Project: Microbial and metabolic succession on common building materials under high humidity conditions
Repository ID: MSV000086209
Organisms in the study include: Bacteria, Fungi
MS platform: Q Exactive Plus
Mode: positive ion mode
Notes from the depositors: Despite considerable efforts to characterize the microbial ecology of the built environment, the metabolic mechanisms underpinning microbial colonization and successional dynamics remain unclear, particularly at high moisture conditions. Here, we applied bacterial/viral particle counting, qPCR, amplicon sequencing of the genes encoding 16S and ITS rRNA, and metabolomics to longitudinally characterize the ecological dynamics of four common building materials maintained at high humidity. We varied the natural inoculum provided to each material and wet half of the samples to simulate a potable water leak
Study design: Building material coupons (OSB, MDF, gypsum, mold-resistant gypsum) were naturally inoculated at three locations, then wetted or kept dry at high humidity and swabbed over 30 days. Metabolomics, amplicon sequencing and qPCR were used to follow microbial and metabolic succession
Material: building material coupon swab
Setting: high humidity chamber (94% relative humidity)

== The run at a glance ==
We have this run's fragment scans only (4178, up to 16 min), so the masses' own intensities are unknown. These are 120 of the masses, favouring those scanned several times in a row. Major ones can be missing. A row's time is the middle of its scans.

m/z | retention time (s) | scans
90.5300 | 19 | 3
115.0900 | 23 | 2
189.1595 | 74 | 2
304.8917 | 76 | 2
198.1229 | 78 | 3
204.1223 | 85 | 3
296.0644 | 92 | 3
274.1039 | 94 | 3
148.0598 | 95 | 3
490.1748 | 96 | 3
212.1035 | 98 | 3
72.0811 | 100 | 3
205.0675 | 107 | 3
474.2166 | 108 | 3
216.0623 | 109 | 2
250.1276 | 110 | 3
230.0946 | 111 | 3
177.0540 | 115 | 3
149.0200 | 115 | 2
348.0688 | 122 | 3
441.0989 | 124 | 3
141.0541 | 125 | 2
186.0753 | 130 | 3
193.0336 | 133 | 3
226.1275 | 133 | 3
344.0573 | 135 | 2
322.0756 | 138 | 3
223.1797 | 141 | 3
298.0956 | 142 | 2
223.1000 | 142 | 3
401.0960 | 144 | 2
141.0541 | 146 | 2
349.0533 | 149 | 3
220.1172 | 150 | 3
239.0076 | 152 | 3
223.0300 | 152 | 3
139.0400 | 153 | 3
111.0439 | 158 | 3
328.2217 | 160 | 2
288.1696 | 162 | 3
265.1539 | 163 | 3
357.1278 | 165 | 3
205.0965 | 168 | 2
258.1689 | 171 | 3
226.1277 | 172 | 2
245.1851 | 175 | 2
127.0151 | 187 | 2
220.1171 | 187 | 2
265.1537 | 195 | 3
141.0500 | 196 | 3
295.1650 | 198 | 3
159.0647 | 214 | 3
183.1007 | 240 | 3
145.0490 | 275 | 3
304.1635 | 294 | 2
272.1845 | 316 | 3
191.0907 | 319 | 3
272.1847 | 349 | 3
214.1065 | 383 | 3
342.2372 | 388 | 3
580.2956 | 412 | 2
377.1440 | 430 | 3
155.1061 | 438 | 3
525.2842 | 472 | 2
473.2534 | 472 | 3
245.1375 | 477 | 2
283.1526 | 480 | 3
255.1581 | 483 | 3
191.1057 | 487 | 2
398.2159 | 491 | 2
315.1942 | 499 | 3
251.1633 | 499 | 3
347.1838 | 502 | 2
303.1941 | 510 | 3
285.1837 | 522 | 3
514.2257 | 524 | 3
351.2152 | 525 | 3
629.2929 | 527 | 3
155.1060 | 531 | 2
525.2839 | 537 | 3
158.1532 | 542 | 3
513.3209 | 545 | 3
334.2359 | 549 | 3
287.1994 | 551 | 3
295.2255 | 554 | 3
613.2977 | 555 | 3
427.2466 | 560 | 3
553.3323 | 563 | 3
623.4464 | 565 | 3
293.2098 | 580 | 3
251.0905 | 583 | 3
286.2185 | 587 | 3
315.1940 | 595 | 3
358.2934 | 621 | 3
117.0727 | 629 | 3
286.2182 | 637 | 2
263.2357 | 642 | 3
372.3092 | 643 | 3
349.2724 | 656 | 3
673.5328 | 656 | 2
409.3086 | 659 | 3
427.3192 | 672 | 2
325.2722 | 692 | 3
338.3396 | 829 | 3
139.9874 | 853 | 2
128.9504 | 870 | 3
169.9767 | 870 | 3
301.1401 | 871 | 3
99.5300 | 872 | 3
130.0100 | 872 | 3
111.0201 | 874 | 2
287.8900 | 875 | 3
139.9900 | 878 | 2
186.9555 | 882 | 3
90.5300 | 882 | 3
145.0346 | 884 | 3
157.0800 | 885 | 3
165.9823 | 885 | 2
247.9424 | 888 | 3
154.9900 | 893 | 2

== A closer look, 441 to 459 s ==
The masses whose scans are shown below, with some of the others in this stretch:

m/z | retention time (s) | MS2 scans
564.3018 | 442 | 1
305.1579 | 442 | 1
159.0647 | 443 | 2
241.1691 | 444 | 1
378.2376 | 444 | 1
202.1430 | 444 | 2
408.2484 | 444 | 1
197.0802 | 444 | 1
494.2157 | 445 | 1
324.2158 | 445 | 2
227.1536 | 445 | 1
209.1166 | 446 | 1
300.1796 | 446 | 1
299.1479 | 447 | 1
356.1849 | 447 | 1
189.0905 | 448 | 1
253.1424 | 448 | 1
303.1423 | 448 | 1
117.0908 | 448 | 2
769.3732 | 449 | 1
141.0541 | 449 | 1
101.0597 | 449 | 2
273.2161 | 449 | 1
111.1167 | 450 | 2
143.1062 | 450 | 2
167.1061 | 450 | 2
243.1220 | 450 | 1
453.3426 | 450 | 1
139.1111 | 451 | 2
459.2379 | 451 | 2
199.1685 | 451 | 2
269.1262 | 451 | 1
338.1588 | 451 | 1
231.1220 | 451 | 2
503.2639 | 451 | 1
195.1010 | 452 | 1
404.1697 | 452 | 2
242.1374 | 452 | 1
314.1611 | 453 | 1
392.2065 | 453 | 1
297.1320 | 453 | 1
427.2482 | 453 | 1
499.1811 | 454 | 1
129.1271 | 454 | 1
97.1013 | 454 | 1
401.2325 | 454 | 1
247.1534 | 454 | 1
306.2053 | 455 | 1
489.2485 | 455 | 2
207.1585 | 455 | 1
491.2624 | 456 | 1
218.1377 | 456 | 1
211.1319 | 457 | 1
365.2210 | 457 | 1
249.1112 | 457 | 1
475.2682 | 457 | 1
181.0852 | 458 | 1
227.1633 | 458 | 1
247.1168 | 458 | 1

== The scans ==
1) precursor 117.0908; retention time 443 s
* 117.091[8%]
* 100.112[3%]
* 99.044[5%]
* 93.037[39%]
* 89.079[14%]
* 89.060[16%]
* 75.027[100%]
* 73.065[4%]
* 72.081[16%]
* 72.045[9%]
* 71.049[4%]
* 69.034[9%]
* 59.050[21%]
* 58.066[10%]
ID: The ion is C6H13O2+. Possibly formed in the source. Some main peaks are unassigned, so the spectrum may be mixed.

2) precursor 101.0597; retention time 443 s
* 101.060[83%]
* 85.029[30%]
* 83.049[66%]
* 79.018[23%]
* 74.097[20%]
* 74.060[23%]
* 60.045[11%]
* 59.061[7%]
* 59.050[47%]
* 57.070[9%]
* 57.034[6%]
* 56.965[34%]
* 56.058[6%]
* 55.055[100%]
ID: Ion C5H9O2+, likely [M+H]+ of C5H8O2; structure open.
Annotated peaks:
  55.055 C4H7+
  57.034 C3H5O+
  57.070 C4H9+
  59.050 C3H7O+
  83.049 C5H7O+
  85.029 C4H5O2+
  101.060 C5H9O2+ (precursor)
Chance of each structure for C5H8O2 [M+H]+:
  Acetylacetone, CC(=O)CC(C)=O, p=0.35
  4-Oxopentanal, CC(=O)CCC=O, p=0.10
  Glutaraldehyde, O=CCCCC=O, p=0.09
  other, p=0.46

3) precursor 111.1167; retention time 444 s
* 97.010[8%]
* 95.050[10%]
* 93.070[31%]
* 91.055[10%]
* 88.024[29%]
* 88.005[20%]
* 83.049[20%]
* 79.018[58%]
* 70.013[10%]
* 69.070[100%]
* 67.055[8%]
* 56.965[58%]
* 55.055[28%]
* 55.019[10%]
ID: The ion is C8H15+. This scan alone may not settle the call.

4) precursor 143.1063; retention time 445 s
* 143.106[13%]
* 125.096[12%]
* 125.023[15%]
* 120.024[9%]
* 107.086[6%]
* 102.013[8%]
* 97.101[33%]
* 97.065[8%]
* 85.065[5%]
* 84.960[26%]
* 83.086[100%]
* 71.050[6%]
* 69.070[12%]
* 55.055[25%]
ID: Ion C8H15O2+, likely [M+H]+ of C8H14O2; structure open.
Annotated peaks:
  55.055 C4H7+
  69.070 C5H9+
  71.050 C4H7O+
  83.086 C6H11+
  85.065 C5H9O+
  97.065 C6H9O+
  97.101 C7H13+
  107.086 C8H11+
  125.096 C8H13O+
  143.106 C8H15O2+ (precursor)

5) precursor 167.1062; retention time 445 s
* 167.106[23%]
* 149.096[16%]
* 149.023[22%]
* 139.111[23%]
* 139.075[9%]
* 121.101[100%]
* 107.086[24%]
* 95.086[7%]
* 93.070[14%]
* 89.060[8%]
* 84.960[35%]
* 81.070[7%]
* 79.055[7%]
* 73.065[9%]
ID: Ion C10H15O2+, likely [M+H]+ of C10H14O2; structure open.
Annotated peaks:
  73.065 C4H9O+
  79.055 C6H7+
  81.070 C6H9+
  93.070 C7H9+
  95.086 C7H11+
  107.086 C8H11+
  121.101 C9H13+
  139.075 C8H11O2+
  139.111 C9H15O+
  149.096 C10H13O+
  167.106 C10H15O2+ (precursor)
Chance of each structure for C10H14O2 [M+H]+:
  C=C(C)C1CC(=O)C2(C)OC2C1, p=0.35
  Nepetalactone, CC1=COC(=O)C2C(C)CCC12, p=0.11
  Wine lactone, CC1=CC2OC(=O)C(C)C2CC1, p=0.07
  other, p=0.47

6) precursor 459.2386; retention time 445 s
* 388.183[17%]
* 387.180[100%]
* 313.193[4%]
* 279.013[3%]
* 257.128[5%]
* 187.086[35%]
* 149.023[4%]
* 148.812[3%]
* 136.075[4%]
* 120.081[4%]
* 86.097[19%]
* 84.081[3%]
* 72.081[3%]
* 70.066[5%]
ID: By mass alone: 86.097 C5H12N+, 70.066 C4H8N+. No confident formula. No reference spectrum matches.

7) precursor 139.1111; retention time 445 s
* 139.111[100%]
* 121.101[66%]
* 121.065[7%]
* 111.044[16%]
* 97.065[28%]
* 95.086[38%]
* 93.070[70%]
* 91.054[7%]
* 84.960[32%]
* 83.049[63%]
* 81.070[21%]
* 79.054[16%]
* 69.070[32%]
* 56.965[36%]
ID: The ion is C9H15O+.
Annotated peaks:
  69.070 C5H9+
  79.054 C6H7+
  81.070 C6H9+
  83.049 C5H7O+
  91.054 C7H7+
  93.070 C7H9+
  95.086 C7H11+
  97.065 C6H9O+
  121.101 C9H13+
  139.111 C9H15O+ (precursor)

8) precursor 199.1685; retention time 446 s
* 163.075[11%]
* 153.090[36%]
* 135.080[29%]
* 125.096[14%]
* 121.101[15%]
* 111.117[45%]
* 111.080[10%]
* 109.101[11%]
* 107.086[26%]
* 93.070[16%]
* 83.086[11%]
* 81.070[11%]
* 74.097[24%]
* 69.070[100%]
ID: The ion is C12H23O2+. Likely class: Lactones.
Annotated peaks:
  69.070 C5H9+
  81.070 C6H9+
  83.086 C6H11+
  93.070 C7H9+
  107.086 C8H11+
  109.101 C8H13+
  111.080 C7H11O+
  111.117 C8H15+
  121.101 C9H13+
  125.096 C8H13O+
Chance of each structure for C12H22O2 [M+H]+:
  5-Dodecanolide, CCCCCCCC1CCCC(=O)O1, p=0.24
  5,5-dibutyloxolan-2-one, CCCCC1(CCCC)CCC(=O)O1, p=0.05
  other, p=0.71

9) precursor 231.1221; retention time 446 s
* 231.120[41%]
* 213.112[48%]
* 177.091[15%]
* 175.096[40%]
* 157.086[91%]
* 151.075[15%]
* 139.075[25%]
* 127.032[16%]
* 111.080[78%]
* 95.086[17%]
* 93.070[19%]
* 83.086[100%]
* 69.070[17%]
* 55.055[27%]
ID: The ion is C11H19O5+.
Annotated peaks:
  55.055 C4H7+
  69.070 C5H9+
  83.086 C6H11+
  93.070 C7H9+
  95.086 C7H11+
  111.080 C7H11O+
  139.075 C8H11O2+
  151.075 C9H11O2+
  157.086 C8H13O3+
  175.096 C8H15O4+
  177.091 C11H13O2+
  213.112 C11H17O4+
  231.120 C11H19O5+ (precursor)
Chance of each structure for C11H18O5 [M+H]+:
  8-(oxiran-2-ylmethoxy)-8-oxooctanoic acid, O=C(O)CCCCCCC(=O)OCC1CO1, p=0.15
  other, p=0.85

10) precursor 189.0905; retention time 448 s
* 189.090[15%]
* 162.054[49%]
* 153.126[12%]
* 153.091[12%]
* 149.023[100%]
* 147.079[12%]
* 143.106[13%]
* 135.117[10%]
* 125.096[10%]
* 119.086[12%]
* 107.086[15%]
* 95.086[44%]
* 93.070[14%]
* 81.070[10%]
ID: The ion is C12H13O2+. Some main peaks are unassigned, so the spectrum may be mixed.

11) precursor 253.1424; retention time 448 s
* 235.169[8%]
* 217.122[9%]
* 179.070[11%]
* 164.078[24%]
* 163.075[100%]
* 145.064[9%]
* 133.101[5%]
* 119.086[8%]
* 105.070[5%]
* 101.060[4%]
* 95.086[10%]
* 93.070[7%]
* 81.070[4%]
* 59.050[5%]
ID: Ion C14H21O4+, likely [M+H]+ of C14H20O4; structure open.
Annotated peaks:
  59.050 C3H7O+
  81.070 C6H9+
  93.070 C7H9+
  95.086 C7H11+
  101.060 C5H9O2+
  105.070 C8H9+
  119.086 C9H11+
  133.101 C10H13+
  163.075 C10H11O2+
  179.070 C10H11O3+
  217.122 C14H17O2+

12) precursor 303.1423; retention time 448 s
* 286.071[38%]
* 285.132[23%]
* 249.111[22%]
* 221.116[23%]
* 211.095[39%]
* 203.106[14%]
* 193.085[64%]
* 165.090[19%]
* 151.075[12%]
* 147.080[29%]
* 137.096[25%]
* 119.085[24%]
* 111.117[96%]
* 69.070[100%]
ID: Ion C14H23O7+, likely [M+H]+ of C14H22O7; structure open.
Annotated peaks:
  69.070 C5H9+
  111.117 C8H15+
  119.085 C9H11+
  137.096 C9H13O+
  147.080 C10H11O+
  151.075 C9H11O2+
  165.090 C10H13O2+
  193.085 C11H13O3+
  203.106 C13H15O2+
  221.116 C13H17O3+
  249.111 C14H17O4+
  285.132 C14H21O6+

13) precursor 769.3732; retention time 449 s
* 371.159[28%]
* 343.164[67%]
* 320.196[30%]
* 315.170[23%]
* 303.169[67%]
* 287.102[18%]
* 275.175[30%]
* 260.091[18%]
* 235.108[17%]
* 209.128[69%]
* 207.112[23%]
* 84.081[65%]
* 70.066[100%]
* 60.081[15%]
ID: By mass alone: 84.081 C5H10N+, 70.066 C4H8N+, 60.081 C3H10N+. No confident formula. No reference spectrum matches.

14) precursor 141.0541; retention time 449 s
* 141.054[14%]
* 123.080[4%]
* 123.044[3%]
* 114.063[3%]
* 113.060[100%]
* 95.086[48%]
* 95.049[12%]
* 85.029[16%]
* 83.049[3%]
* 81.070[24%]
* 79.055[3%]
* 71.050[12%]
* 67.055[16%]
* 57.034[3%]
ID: The ion is C7H9O3+.
Annotated peaks:
  67.055 C5H7+
  71.050 C4H7O+
  85.029 C4H5O2+
  95.049 C6H7O+
  113.060 C6H9O2+
  141.054 C7H9O3+ (precursor)

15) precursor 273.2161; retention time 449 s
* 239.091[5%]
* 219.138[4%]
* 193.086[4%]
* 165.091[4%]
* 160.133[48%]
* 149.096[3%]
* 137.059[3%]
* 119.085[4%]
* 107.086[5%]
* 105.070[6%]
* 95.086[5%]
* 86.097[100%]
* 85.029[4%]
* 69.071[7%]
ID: Ion C14H29N2O3+, likely [M+H]+ of C14H28N2O3; structure open. Likely class: Carboxylic acids and derivatives.
Annotated peaks:
  69.071 C5H9+
  85.029 C4H5O2+
  86.097 C5H12N+
  95.086 C7H11+
  105.070 C8H9+
  107.086 C8H11+
  119.085 C9H11+
  160.133 C8H18NO2+

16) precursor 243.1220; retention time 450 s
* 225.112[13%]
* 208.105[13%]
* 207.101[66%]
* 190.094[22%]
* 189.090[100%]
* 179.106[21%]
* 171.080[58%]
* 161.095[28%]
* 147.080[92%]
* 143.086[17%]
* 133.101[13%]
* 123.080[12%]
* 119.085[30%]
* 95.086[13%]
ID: Ion C12H19O5+, likely [M+H]+ of C12H18O5; structure open.
Annotated peaks:
  95.086 C7H11+
  119.085 C9H11+
  123.080 C8H11O+
  133.101 C10H13+
  143.086 C11H11+
  147.080 C10H11O+
  161.095 C11H13O+
  171.080 C12H11O+
  179.106 C11H15O2+
  189.090 C12H13O2+
  207.101 C12H15O3+
  225.112 C12H17O4+

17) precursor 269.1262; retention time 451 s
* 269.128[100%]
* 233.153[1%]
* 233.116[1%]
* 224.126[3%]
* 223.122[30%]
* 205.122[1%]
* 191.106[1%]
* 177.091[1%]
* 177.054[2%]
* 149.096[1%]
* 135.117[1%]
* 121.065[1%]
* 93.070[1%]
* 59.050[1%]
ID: Ion C16H17N2O2+, likely [M+H]+ of C16H16N2O2; structure open.
Annotated peaks:
  223.122 C15H15N2+
  269.128 C16H17N2O2+ (precursor)
Chance of each structure for C16H16N2O2 [M+H]+:
  Lysergic acid, CN1CC(C(=O)O)C=C2c3cccc4[nH]cc(c34)CC21, p=0.18
  other, p=0.82

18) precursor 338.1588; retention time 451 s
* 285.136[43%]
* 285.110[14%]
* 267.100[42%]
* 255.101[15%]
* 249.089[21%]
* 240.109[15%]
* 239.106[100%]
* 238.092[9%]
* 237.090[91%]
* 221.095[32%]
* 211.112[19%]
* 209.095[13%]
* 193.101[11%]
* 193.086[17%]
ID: The ion is C17H24NO6+.
Annotated peaks:
  193.086 C11H13O3+
  193.101 C15H13+
  209.095 C15H13O+
  211.112 C15H15O+
  221.095 C16H13O+
  237.090 C16H13O2+
  239.106 C16H15O2+
  255.101 C16H15O3+
  267.100 C17H15O3+
  285.136 C17H19NO3+•

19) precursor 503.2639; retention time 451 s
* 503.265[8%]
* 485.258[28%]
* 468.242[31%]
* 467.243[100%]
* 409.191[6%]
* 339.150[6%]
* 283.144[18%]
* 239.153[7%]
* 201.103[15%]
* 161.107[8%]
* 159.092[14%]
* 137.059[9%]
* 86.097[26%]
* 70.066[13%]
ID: Ion formula probably C29H35N4O4+.
Annotated peaks:
  70.066 C4H8N+
  86.097 C5H12N+
  137.059 C8H9O2+
  159.092 C10H11N2+
  161.107 C10H13N2+
  201.103 C12H13N2O+
  239.153 C16H19N2+
  283.144 C17H19N2O2+
  339.150 C23H19N2O+
  409.191 C27H25N2O2+
  467.243 C29H31N4O2+
  503.265 C29H35N4O4+ (precursor)

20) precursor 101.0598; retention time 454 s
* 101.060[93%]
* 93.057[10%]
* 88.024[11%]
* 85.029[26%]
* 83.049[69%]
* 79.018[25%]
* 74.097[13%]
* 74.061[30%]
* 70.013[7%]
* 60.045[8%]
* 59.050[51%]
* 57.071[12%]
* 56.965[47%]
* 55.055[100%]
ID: Ion C5H9O2+, likely [M+H]+ of C5H8O2; structure open.
Annotated peaks:
  55.055 C4H7+
  57.071 C4H9+
  59.050 C3H7O+
  83.049 C5H7O+
  85.029 C4H5O2+
  101.060 C5H9O2+ (precursor)
Chance of each structure for C5H8O2 [M+H]+:
  Acetylacetone, CC(=O)CC(C)=O, p=0.35
  4-Oxopentanal, CC(=O)CCC=O, p=0.10
  Glutaraldehyde, O=CCCCC=O, p=0.09
  other, p=0.46

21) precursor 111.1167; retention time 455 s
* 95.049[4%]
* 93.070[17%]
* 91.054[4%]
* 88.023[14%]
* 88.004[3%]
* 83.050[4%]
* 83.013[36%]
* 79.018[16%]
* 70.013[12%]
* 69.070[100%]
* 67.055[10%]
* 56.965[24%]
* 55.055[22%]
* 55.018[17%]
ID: The ion is C8H15+. This scan alone may not settle the call.

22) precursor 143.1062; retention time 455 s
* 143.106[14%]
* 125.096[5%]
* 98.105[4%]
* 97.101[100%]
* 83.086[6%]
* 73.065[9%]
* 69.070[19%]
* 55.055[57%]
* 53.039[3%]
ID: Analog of Geranic acid (CC(C)=CCCC(C)=CC(=O)O); mass difference -26.0157, -C2H2. 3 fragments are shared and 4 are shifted. Ion C8H15O2+, neutral C8H14O2. Likely change: C2H2 fewer. The scaffold is a hypothesis.
Annotated peaks:
  53.039 C4H5+
  55.055 C4H7+
  69.070 C5H9+
  83.086 C6H11+
  97.101 C7H13+
  125.096 C8H13O+
  143.106 C8H15O2+ (precursor)

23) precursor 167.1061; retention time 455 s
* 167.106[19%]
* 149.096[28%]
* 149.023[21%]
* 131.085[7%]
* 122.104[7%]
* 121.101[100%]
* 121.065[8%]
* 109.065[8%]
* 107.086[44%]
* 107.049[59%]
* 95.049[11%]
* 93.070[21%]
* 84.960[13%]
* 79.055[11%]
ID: The ion is C10H15O2+. Possibly formed in the source.
Annotated peaks:
  79.055 C6H7+
  93.070 C7H9+
  95.049 C6H7O+
  107.049 C7H7O+
  107.086 C8H11+
  109.065 C7H9O+
  121.065 C8H9O+
  121.101 C9H13+
  131.085 C10H11+
  149.096 C10H13O+
  167.106 C10H15O2+ (precursor)

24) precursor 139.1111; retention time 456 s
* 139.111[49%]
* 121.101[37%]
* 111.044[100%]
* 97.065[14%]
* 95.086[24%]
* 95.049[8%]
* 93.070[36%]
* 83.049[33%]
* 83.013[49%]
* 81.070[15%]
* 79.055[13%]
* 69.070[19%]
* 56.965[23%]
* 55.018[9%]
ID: The ion is C9H15O+.
Annotated peaks:
  55.018 C3H3O+
  69.070 C5H9+
  79.055 C6H7+
  81.070 C6H9+
  83.049 C5H7O+
  93.070 C7H9+
  95.049 C6H7O+
  95.086 C7H11+
  97.065 C6H9O+
  121.101 C9H13+
  139.111 C9H15O+ (precursor)

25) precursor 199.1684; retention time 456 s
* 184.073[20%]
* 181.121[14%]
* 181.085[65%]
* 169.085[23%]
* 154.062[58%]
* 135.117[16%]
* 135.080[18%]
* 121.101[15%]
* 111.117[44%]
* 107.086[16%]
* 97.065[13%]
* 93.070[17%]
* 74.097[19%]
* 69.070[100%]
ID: The ion is C12H23O2+.
Annotated peaks:
  69.070 C5H9+
  93.070 C7H9+
  97.065 C6H9O+
  107.086 C8H11+
  111.117 C8H15+
  121.101 C9H13+
  135.117 C10H15+

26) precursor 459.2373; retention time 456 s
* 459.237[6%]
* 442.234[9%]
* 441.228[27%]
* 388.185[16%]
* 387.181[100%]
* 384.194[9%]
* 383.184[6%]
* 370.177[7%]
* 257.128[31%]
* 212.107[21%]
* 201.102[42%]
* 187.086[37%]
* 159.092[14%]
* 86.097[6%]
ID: Losses from the precursor: H2O to 441.228. Ranked ion formulas (unconfirmed): C27H31N4O3+ 0.65. If right, neutral C27H30N4O3, [M+H]+. Assuming C27H31N4O3+: peaks explained: 441.228 C27H29N4O2+, 387.181 C23H23N4O2+, 257.128 C15H17N2O2+, 212.107 C14H14NO+, 201.102 C12H13N2O+, 187.086 C11H11N2O+, 159.092 C10H11N2+, 86.097 C5H12N+. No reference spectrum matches.

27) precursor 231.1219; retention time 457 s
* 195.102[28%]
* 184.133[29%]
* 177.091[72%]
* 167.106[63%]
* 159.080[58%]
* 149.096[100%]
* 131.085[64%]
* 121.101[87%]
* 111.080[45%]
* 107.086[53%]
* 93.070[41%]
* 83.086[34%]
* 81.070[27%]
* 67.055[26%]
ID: Ion C11H19O5+, likely [M+H]+ of C11H18O5; structure open.
Annotated peaks:
  67.055 C5H7+
  81.070 C6H9+
  83.086 C6H11+
  93.070 C7H9+
  107.086 C8H11+
  111.080 C7H11O+
  121.101 C9H13+
  131.085 C10H11+
  149.096 C10H13O+
  159.080 C11H11O+
  167.106 C10H15O2+
  177.091 C11H13O2+
  195.102 C11H15O3+

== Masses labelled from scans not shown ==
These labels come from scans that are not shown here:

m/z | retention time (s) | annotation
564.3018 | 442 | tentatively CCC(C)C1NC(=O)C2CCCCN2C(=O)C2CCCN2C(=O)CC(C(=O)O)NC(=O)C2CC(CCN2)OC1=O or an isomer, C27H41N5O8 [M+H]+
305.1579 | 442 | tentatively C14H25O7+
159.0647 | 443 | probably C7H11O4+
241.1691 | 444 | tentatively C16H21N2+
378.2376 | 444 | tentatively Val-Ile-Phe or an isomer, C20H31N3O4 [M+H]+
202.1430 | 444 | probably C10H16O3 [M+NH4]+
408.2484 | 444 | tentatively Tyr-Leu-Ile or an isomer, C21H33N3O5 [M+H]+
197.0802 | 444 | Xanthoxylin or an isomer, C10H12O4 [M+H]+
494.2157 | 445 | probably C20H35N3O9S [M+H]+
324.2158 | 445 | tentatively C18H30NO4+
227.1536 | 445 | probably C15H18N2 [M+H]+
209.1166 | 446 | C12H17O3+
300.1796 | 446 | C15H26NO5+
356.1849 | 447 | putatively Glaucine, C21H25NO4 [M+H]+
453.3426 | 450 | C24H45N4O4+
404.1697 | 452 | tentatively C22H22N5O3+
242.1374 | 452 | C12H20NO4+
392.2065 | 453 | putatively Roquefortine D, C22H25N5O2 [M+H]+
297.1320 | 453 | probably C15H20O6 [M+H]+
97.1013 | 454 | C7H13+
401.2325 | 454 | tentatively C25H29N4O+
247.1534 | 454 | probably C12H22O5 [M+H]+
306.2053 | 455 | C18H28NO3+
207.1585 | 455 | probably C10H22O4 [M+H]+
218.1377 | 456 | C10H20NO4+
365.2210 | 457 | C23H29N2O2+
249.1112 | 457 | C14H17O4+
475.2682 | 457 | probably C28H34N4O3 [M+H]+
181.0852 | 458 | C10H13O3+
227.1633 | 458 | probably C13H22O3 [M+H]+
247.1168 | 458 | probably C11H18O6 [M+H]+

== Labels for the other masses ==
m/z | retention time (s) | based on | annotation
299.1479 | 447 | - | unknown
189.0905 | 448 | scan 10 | probably C12H13O2+ (the spectrum may be mixed)
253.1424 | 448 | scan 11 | probably C14H20O4 [M+H]+
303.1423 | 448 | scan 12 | probably C14H22O7 [M+H]+
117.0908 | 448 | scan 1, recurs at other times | probably C6H13O2+ (the spectrum may be mixed) (perhaps background, or a peak's tail)
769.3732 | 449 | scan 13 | unknown
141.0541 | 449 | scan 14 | C7H9O3+
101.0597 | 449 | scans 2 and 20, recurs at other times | probably C5H8O2 [M+H]+ (perhaps background, or a peak's tail)
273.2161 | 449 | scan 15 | probably C14H28N2O3 [M+H]+
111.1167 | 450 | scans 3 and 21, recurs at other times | probably C8H15+ (perhaps background, or a peak's tail)
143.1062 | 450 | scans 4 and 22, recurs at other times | probably C8H14O2 [M+H]+ (perhaps background, or a peak's tail)
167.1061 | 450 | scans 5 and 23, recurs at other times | probably C10H14O2 [M+H]+ (perhaps background, or a peak's tail)
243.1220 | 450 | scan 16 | probably C12H18O5 [M+H]+
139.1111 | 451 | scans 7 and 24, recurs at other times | C9H15O+ (perhaps background, or a peak's tail)
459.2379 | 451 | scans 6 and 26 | unknown
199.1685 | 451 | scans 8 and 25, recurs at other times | C12H23O2+ (perhaps background, or a peak's tail)
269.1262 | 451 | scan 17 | probably C16H16N2O2 [M+H]+
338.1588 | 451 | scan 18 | C17H24NO6+
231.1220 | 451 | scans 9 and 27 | probably C11H18O5 [M+H]+
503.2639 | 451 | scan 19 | tentatively C29H35N4O4+
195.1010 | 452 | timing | probably [M+H-2H2O]+ of the molecule that gives 231.1220 (C11H18O5)
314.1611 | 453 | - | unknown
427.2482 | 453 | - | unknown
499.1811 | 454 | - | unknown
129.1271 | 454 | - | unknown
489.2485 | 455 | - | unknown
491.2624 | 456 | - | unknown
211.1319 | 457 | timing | probably [M+H-2H2O]+ of the molecule that gives 247.1534 (C12H22O5)

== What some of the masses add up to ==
- At 451 s, 2 masses probably come from one molecule, C11H18O5: 231.1220 [M+H]+ and 195.1010 [M+H-2H2O]+.
- At 454 s, 2 masses probably come from one molecule, C12H22O5: 247.1534 [M+H]+ and 211.1319 [M+H-2H2O]+.